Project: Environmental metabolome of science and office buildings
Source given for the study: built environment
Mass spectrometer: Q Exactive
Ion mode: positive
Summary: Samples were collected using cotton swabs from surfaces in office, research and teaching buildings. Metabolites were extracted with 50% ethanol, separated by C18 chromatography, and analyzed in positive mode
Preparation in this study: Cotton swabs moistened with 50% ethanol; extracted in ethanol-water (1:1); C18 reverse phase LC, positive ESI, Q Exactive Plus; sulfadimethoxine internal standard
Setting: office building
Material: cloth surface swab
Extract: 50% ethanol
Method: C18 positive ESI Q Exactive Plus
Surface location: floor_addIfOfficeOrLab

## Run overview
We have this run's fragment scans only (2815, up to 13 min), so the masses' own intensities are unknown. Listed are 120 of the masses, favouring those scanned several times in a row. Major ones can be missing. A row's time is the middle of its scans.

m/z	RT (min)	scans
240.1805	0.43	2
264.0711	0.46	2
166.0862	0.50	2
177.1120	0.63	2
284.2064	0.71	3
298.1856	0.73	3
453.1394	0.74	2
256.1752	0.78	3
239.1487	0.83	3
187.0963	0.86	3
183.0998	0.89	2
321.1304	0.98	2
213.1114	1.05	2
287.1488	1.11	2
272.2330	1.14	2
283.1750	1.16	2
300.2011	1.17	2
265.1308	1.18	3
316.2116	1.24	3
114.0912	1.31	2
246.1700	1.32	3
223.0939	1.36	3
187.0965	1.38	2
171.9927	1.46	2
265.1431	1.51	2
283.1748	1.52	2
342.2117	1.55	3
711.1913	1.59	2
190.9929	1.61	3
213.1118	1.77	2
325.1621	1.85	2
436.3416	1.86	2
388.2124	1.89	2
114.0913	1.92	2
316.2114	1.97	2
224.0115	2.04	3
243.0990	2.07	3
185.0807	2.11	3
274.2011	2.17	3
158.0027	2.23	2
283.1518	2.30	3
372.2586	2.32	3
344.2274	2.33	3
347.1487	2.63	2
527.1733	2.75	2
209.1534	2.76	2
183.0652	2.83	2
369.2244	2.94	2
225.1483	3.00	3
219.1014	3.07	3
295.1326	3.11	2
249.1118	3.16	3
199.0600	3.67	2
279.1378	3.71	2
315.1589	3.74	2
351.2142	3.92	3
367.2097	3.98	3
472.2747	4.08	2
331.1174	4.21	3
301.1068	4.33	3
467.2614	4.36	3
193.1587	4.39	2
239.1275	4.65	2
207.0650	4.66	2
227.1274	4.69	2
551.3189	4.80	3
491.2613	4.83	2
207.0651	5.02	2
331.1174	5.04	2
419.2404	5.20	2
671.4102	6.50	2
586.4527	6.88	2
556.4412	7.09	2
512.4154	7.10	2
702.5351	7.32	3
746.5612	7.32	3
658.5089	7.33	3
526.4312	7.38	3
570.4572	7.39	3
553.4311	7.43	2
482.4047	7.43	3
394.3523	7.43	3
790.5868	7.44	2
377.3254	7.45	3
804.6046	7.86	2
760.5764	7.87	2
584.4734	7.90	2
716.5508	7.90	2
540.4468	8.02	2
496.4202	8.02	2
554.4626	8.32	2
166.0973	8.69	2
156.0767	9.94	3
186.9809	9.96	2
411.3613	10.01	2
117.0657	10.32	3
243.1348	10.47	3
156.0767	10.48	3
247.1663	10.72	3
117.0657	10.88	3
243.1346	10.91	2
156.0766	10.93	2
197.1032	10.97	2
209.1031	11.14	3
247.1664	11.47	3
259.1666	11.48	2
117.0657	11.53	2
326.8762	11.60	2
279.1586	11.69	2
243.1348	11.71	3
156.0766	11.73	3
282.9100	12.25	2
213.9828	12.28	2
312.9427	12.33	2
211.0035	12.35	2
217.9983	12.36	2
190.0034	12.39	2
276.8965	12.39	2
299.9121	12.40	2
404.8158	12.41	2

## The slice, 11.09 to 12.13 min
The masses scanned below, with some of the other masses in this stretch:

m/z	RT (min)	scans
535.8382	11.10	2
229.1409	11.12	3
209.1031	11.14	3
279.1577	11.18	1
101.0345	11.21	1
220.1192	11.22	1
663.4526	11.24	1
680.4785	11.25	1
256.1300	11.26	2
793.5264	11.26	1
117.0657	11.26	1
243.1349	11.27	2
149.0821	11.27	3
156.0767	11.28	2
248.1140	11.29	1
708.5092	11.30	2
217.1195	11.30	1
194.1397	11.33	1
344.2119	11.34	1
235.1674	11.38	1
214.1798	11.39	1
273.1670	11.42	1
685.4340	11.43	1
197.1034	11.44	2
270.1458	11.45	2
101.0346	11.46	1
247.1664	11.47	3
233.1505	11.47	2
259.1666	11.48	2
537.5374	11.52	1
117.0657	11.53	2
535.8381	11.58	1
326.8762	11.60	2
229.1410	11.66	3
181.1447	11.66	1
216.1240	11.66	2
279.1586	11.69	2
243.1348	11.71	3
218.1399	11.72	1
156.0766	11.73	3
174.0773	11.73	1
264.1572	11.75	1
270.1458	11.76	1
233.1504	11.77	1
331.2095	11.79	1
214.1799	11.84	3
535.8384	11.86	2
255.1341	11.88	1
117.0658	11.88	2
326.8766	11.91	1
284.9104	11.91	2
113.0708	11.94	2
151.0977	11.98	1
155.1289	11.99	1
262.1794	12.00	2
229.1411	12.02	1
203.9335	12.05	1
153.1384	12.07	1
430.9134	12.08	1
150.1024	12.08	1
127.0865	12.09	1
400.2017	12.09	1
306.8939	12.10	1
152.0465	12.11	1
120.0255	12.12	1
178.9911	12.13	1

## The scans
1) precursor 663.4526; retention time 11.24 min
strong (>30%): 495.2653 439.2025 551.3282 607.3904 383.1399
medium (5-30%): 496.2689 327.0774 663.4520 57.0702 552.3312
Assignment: Neutral formula C42H63O4P ([M+H]+); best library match Tris(2,4-di-tert-butylphenyl)phosphate, SMILES c1c(C(C)(C)C)ccc(OP(=O)(Oc2ccc(C(C)(C)C)cc2C(C)(C)C)Oc2ccc(C(C)(C)C)cc2C(C)(C)C)c1C(C)(C)C. Regioisomers cannot be ruled out by MS2. Class: Organic phosphoric acids and derivatives.
Fragment ions:
- 327.0774 C18H16O4P+
- 383.1399 C22H24O4P+
- 439.2025 C26H32O4P+
- 495.2653 C30H40O4P+
- 551.3282 C34H48O4P+
- 607.3904 C38H56O4P+
- 663.4520 C42H64O4P+ precursor

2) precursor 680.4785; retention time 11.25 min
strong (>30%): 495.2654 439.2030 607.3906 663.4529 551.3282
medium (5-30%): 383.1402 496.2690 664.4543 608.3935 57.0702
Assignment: Appears at about the same time as scan 1, and the two masses fit one molecule, C42H63O4P, as [M+H]+ there and [M+NH4]+ here. [M+NH4]+ of C42H63O4P, probably Tris(2,4-di-tert-butylphenyl)phosphate, CC(C)(C)c1ccc(OP(=O)(Oc2ccc(C(C)(C)C)cc2C(C)(C)C)Oc2ccc(C(C)(C)C)cc2C(C)(C)C)c(C(C)(C)C)c1. (p = 0.86). Likely class: Organic phosphoric acids and derivatives.
Structure candidates for C42H63O4P [M+NH4]+, most likely first:
- Tris(2,4-di-tert-butylphenyl)phosphate, CC(C)(C)c1ccc(OP(=O)(Oc2ccc(C(C)(C)C)cc2C(C)(C)C)Oc2ccc(C(C)(C)C)cc2C(C)(C)C)c(C(C)(C)C)c1, p=86%
- something else, p=14%
Fragment ions:
- 57.0702 C4H9+ (piece *C(C)(C)C)
- 383.1402 C22H24O4P+
- 439.2030 C26H32O4P+
- 495.2654 C30H40O4P+
- 551.3282 C34H48O4P+
- 607.3906 C38H56O4P+
- 663.4529 C42H64O4P+

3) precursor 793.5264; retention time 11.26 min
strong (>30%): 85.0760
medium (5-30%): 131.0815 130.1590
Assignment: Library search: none. Formula: undetermined. By mass alone: 131.0815 C5H11N2O2+, 130.1590 C8H20N+, 85.0760 C4H9N2+.

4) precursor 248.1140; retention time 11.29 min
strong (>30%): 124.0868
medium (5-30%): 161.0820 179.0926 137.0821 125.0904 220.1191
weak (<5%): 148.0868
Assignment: Best ion formula, uncertain: C11H14N5O2+. (p = 0.61).
Fragment ions:
- 124.0868 C6H10N3+
- 137.0821 C6H9N4+
- 148.0868 C8H10N3+
- 161.0820 C8H9N4+
- 179.0926 C8H11N4O+
- 220.1191 C10H14N5O+

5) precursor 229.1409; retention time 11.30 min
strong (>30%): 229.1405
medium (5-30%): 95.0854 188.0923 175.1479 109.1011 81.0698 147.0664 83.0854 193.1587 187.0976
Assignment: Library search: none. Formula: undetermined.

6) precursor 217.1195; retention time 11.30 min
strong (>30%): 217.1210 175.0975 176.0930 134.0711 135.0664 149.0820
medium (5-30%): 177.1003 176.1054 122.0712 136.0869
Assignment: Best ion formula, uncertain: C10H13N6+. (p = 0.74).
Fragment ions:
- 122.0712 C6H8N3+
- 134.0711 C7H8N3+
- 135.0664 C6H7N4+
- 136.0869 C7H10N3+
- 149.0820 C7H9N4+
- 175.0975 C9H11N4+
- 176.0930 C8H10N5+
- 176.1054 C9H12N4+•
- 177.1003 C8H11N5+•
- 217.1210 C10H13N6+ precursor

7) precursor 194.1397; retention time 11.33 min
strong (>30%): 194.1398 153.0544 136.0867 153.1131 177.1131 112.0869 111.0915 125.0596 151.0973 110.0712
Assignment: Best ion formula, uncertain: C9H16N5+. (p = 0.88).
Fragment ions:
- 110.0712 C5H8N3+
- 111.0915 C6H11N2+
- 112.0869 C5H10N3+
- 136.0867 C7H10N3+
- 151.0973 C7H11N4+
- 153.1131 C7H13N4+
- 194.1398 C9H16N5+ precursor

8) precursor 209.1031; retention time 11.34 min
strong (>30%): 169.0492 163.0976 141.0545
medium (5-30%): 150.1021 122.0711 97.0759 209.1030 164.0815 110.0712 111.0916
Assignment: Best ion formula, uncertain: C9H13N4O2+. A better scan would help confirm this. (p = 0.76).
Fragment ions:
- 97.0759 C5H9N2+
- 110.0712 C5H8N3+
- 111.0916 C6H11N2+
- 122.0711 C6H8N3+
- 150.1021 C8H12N3+
- 163.0976 C8H11N4+
- 164.0815 C8H10N3O+
- 209.1030 C9H13N4O2+ precursor

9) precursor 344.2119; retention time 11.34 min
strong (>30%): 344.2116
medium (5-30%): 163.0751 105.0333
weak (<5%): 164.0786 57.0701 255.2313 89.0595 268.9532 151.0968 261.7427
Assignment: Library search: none. Formula: undetermined. By mass alone: 89.0595 C4H9O2+, 57.0701 C4H9+.

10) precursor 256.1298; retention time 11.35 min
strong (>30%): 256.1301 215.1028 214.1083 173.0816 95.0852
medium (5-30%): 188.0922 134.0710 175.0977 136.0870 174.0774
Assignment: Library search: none. Formula: undetermined. By mass alone: 174.0774 C8H8N5+, 136.0870 C7H10N3+, 134.0710 C7H8N3+, 95.0852 C7H11+.

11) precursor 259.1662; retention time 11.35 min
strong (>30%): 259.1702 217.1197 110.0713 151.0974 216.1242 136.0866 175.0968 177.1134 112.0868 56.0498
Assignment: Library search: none. Candidate ion formulas, none certain: C13H19N6+, score 0.31. Neutral losses: C3H6 to 217.1197. By mass alone: 151.0974 C7H11N4+, 136.0866 C7H10N3+, 112.0868 C5H10N3+, 110.0713 C5H8N3+, 56.0498 C3H6N+.

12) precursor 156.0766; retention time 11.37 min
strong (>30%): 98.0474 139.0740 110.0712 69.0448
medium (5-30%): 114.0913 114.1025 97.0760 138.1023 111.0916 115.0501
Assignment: [M+H]+ of C6H9N3O2, probably histidine, NC(Cc1c[nH]cn1)C(=O)O. (p = 0.76).
Structure candidates for C6H9N3O2 [M+H]+, most likely first:
- histidine, NC(Cc1c[nH]cn1)C(=O)O, p=76%
- something else, p=24%
Fragment ions:
- 69.0448 C3H5N2+
- 97.0760 C5H9N2+
- 110.0712 C5H8N3+ histidine immonium
- 115.0501 C4H7N2O2+
- 139.0740 C6H9N3O+•

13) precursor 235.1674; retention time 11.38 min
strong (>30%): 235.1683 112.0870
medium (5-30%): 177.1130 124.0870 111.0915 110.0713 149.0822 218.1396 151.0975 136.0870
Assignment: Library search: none. Formula: undetermined. By mass alone: 151.0975 C7H11N4+, 149.0822 C7H9N4+, 136.0870 C7H10N3+, 124.0870 C6H10N3+, 112.0870 C5H10N3+, 110.0713 C5H8N3+.

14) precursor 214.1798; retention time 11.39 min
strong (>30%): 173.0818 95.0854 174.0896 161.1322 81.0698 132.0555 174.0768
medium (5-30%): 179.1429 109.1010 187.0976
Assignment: Likely formula C12H20O2 ([M+NH4]+, ion C12H24NO2+). (p = 0.76).
Fragment ions:
- 81.0698 C6H9+
- 95.0854 C7H11+
- 109.1010 C8H13+
- 161.1322 C12H17+
- 179.1429 C12H19O+

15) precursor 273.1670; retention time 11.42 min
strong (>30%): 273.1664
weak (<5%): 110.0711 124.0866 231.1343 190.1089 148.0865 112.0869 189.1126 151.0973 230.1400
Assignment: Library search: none. Formula: undetermined. By mass alone: 151.0973 C7H11N4+, 148.0865 C8H10N3+, 124.0866 C6H10N3+, 112.0869 C5H10N3+, 110.0711 C5H8N3+.

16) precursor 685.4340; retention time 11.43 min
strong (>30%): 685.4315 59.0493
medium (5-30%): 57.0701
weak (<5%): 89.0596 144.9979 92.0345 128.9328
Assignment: Tentatively Tris(2,4-di-tert-butylphenyl)phosphate, CC(C)(C)c1ccc(OP(=O)(Oc2ccc(C(C)(C)C)cc2C(C)(C)C)Oc2ccc(C(C)(C)C)cc2C(C)(C)C)c(C(C)(C)C)c1 (C42H63O4P, [M+Na]+). This ion alone may not settle the call. (p = 0.60).
Fragment ions:
- 57.0701 C4H9+
- 59.0493 C3H7O+
- 685.4315 C42H63NaO4P+ precursor

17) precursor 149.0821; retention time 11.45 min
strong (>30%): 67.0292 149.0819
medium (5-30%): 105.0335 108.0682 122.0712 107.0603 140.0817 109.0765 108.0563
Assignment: Likely formula C7H8N4 ([M+H]+, ion C7H9N4+). (p = 0.80).
Structure candidates for C7H8N4 [M+H]+, most likely first:
- (4,6-Dimethylpyrimidin-2-yl)cyanamide, Cc1cc(C)nc(NC#N)n1, p=9%
- (2,6-dimethylpyrimidin-4-yl)cyanamide, Cc1cc(NC#N)nc(C)n1, p=9%
- 5,7-dimethyl-[1,2,4]triazolo[1,5-a]pyrimidine, Cc1cc(C)n2ncnc2n1, p=6%
- something else, p=76%
Fragment ions:
- 67.0292 C3H3N2+
- 107.0603 C6H7N2+
- 108.0563 C5H6N3+
- 108.0682 C6H8N2+•
- 109.0765 C6H9N2+
- 122.0712 C6H8N3+
- 149.0819 C7H9N4+ precursor

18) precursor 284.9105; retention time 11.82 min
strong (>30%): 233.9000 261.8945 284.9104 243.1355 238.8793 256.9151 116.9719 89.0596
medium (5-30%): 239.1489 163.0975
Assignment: Likely inorganic or metal-containing ion. A better scan would help confirm this. (p = 0.78)

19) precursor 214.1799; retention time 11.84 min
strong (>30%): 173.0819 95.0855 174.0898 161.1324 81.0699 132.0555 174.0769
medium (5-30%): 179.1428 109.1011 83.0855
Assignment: Likely formula C12H20O2 ([M+NH4]+, ion C12H24NO2+). (p = 0.76).
Fragment ions:
- 81.0699 C6H9+
- 83.0855 C6H11+
- 95.0855 C7H11+
- 109.1011 C8H13+
- 161.1324 C12H17+
- 179.1428 C12H19O+

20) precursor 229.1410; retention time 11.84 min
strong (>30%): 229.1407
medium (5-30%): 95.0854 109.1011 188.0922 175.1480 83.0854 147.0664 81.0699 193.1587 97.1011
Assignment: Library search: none. Formula: undetermined.

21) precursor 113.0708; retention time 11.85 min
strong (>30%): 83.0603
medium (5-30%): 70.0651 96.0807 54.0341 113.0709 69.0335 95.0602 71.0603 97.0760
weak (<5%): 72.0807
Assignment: Likely formula C5H8N2O ([M+H]+, ion C5H9N2O+). (p = 0.76).
Fragment ions:
- 54.0341 C3H4N+
- 69.0335 C4H5O+
- 70.0651 C4H8N+
- 71.0603 C3H7N2+
- 83.0603 C4H7N2+
- 95.0602 C5H7N2+
- 113.0709 C5H9N2O+ precursor

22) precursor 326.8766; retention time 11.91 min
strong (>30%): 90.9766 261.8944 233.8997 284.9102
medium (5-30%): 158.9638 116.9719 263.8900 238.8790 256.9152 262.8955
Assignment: Likely inorganic or metal-containing ion. (p = 0.80)

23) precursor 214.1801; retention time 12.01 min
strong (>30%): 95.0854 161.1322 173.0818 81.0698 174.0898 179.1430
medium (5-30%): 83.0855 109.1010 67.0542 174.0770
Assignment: Likely formula C12H20O2 ([M+NH4]+, ion C12H24NO2+). (p = 0.76).
Fragment ions:
- 67.0542 C5H7+
- 81.0698 C6H9+
- 83.0855 C6H11+
- 95.0854 C7H11+
- 109.1010 C8H13+
- 161.1322 C12H17+
- 179.1430 C12H19O+

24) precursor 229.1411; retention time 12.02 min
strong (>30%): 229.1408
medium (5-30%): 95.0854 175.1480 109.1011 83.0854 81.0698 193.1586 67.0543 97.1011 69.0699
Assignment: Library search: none. Formula: undetermined.

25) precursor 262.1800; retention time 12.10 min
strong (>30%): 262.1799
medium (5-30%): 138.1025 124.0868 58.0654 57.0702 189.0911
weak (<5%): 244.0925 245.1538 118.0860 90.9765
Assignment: Ion formula C16H24NO2+; adduct and structure open. A better scan would help confirm this.

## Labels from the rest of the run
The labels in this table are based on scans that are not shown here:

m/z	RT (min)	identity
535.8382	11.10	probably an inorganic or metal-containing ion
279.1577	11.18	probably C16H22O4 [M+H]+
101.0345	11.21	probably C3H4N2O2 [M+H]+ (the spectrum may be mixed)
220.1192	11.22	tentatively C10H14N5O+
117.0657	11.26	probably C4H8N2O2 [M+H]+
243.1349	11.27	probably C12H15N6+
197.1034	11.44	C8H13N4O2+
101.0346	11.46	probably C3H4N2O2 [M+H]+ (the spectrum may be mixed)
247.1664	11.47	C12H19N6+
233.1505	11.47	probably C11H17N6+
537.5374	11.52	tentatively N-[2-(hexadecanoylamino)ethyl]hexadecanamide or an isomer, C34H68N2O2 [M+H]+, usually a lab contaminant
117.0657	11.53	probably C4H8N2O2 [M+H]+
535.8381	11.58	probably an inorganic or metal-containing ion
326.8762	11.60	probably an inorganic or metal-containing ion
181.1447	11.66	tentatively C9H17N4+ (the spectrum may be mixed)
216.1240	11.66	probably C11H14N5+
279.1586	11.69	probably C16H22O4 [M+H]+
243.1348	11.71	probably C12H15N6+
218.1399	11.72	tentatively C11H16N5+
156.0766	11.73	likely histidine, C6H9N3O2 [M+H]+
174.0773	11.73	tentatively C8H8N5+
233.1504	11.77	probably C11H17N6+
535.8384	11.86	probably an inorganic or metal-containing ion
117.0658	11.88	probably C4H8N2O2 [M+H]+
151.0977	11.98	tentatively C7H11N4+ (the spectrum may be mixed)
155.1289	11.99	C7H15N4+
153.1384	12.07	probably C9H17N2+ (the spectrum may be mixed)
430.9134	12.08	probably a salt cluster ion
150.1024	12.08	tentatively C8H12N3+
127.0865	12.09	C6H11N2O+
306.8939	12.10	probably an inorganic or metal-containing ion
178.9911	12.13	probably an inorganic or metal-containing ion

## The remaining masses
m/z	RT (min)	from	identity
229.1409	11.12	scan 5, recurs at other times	unknown (perhaps background, or a peak's tail)
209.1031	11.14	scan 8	tentatively C9H13N4O2+
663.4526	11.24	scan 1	putatively Tris(2,4-di-tert-butylphenyl)phosphate, C42H63O4P [M+H]+, usually a lab contaminant
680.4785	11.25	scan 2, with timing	probably [M+NH4]+ of the molecule that gives 663.4526 (putatively Tris(2,4-di-tert-butylphenyl)phosphate), usually a lab contaminant
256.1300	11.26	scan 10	unknown
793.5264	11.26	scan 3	unknown
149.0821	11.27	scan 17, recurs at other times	probably C7H8N4 [M+H]+ (perhaps background, or a peak's tail)
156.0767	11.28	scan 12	likely histidine, C6H9N3O2 [M+H]+
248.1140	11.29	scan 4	tentatively C11H14N5O2+
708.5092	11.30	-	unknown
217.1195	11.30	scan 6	tentatively C10H13N6+
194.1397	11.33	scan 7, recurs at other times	tentatively C9H16N5+ (perhaps background, or a peak's tail)
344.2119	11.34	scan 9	unknown
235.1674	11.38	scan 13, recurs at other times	unknown (perhaps background, or a peak's tail)
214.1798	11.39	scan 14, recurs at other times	probably C12H20O2 [M+NH4]+ (perhaps background, or a peak's tail)
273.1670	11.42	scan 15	unknown
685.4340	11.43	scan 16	tentatively Tris(2,4-di-tert-butylphenyl)phosphate, C42H63O4P [M+Na]+, usually a lab contaminant
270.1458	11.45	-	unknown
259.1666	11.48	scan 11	unknown
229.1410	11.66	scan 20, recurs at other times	unknown (perhaps background, or a peak's tail)
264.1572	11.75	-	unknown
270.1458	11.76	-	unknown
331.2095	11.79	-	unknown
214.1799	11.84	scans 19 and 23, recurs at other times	probably C12H20O2 [M+NH4]+ (perhaps background, or a peak's tail)
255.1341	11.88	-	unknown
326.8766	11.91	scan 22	probably an inorganic or metal-containing ion
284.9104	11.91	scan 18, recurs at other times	probably an inorganic or metal-containing ion (perhaps background, or a peak's tail)
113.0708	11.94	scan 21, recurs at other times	probably C5H8N2O [M+H]+ (perhaps background, or a peak's tail)
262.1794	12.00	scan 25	probably C16H24NO2+
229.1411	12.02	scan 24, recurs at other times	unknown (perhaps background, or a peak's tail)
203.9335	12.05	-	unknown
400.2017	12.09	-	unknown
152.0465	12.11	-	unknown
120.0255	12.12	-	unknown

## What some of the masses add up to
- At 11.24 min, 2 masses probably come from one molecule, putatively Tris(2,4-di-tert-butylphenyl)phosphate (C42H63O4P), usually a lab contaminant: 663.4526 [M+H]+ and 680.4785 [M+NH4]+.